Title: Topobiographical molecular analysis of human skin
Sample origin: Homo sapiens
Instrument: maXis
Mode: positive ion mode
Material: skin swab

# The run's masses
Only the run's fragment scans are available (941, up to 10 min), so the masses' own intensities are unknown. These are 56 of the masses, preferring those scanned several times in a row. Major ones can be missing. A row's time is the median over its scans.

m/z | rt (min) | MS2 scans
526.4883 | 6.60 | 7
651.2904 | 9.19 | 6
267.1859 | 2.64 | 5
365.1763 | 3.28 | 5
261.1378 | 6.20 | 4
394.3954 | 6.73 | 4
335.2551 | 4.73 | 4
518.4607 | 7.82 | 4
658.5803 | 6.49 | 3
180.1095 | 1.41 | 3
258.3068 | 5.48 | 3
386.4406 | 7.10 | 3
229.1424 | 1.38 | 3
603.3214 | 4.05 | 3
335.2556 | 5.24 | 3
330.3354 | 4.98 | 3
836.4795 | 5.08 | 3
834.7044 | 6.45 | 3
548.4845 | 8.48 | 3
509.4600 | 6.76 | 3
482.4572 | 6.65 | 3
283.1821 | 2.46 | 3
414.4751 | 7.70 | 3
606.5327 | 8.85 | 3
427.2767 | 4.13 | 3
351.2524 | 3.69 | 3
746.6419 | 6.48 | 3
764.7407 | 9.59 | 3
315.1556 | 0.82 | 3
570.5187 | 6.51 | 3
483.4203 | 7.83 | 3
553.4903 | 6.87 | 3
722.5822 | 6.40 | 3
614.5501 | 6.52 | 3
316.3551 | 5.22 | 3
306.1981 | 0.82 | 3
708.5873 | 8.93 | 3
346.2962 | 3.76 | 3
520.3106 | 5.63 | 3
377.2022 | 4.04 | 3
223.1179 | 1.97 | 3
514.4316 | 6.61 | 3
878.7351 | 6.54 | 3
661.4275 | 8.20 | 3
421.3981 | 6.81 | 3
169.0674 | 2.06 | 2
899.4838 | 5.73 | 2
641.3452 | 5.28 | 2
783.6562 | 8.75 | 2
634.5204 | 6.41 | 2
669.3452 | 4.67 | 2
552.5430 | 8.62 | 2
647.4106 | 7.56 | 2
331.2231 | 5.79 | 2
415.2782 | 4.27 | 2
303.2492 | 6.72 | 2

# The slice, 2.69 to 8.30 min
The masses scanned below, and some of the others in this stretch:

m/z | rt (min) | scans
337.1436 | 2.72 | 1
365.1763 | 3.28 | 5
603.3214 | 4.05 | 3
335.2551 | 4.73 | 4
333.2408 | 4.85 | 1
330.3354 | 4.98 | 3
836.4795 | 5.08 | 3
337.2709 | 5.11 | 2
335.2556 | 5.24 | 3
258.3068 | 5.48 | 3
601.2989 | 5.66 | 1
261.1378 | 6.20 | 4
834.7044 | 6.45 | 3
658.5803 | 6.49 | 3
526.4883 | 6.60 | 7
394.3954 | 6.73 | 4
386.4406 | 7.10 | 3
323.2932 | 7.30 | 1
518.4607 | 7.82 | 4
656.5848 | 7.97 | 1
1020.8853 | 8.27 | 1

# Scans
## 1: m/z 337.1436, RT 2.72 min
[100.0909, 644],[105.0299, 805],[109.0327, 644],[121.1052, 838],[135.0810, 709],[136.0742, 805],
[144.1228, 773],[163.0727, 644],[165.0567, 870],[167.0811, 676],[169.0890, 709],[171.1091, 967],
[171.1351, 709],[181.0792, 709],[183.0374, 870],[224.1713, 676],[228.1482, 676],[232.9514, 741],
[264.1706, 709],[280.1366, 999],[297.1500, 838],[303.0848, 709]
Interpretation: Best ion formula, uncertain: C19H22NaO4+. This ion alone may not settle the call.

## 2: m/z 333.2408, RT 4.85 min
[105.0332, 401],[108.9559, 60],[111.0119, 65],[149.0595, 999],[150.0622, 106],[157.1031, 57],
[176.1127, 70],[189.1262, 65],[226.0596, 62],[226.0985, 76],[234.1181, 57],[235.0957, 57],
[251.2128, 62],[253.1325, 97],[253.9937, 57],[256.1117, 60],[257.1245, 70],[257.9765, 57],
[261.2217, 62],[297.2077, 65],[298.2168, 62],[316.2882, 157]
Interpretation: Best ion formula, uncertain: C21H33O3+.
Assigned peaks:
261.2217 = C18H29O+ (C3H4O2 lost)
189.1262 = C13H17O+ (C8H16O2 lost)
149.0595 = C9H9O2+ (C12H24O lost)
105.0332 = C7H5O+

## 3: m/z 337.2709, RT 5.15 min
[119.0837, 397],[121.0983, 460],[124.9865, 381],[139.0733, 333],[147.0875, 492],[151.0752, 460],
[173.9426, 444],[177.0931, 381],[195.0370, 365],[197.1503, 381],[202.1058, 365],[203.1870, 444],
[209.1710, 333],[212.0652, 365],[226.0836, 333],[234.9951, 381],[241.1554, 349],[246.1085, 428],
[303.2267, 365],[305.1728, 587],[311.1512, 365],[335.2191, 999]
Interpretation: Best ion formula, uncertain: C19H38NaO3+. This ion alone may not settle the call.

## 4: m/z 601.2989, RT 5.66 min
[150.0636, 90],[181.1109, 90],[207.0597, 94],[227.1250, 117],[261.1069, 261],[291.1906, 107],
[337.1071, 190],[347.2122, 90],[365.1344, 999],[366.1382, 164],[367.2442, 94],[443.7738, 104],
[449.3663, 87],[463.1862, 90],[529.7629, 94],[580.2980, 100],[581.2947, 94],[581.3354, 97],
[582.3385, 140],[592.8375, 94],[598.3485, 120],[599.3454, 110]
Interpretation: Best ion formula, uncertain: C28H50KO11+. This ion alone may not settle the call.
Assigned peaks:
463.1862 = C19H36KO10+ (C9H14O lost)
367.2442 = C21H35O5+
365.1344 = C17H26KO6+
337.1071 = C13H21O10+
291.1906 = C18H27O3+
261.1069 = C10H22KO5+
227.1250 = C12H19O4+

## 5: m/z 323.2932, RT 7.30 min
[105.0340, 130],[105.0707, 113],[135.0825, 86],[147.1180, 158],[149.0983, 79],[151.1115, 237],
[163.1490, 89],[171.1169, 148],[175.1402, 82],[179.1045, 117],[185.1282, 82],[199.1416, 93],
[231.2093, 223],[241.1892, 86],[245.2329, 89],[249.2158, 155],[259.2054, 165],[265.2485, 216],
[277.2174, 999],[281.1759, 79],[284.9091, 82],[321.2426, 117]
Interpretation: Best ion formula, uncertain: C21H39O2+. The call may need more than this one scan. Much of the strong signal is not assigned to this ion.

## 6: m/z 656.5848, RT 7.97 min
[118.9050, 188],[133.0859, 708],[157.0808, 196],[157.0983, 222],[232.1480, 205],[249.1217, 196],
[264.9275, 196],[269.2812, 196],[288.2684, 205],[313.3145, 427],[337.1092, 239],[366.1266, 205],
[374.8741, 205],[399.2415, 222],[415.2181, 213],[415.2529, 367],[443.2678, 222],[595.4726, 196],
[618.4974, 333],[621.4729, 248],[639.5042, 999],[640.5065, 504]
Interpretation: Best ion formula, uncertain: C39H78NO6+.

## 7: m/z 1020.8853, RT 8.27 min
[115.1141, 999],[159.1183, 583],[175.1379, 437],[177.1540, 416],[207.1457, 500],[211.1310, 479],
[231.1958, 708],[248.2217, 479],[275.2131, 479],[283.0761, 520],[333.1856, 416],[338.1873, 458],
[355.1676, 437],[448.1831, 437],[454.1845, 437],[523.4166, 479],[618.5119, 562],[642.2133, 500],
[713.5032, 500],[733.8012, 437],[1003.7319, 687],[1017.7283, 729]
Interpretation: Best ion formula, uncertain: C66H118NO6+. A better scan would help confirm this.

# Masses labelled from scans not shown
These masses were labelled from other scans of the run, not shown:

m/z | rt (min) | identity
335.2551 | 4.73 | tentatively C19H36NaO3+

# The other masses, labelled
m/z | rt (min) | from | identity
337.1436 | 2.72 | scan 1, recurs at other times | tentatively C19H22NaO4+ (perhaps background, or a peak's tail)
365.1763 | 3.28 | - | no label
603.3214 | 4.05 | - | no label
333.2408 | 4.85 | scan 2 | tentatively C21H33O3+
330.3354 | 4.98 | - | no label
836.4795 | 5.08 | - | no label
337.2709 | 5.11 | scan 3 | tentatively C19H38NaO3+
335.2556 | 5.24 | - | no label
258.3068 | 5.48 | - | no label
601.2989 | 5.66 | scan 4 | tentatively C28H50KO11+
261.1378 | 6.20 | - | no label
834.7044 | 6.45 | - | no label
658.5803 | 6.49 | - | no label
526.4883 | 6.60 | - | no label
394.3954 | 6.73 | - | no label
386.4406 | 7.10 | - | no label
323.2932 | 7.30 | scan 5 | tentatively C21H39O2+ (the spectrum may be mixed)
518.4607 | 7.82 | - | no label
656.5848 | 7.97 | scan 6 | tentatively C39H78NO6+
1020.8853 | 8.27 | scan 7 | tentatively C66H118NO6+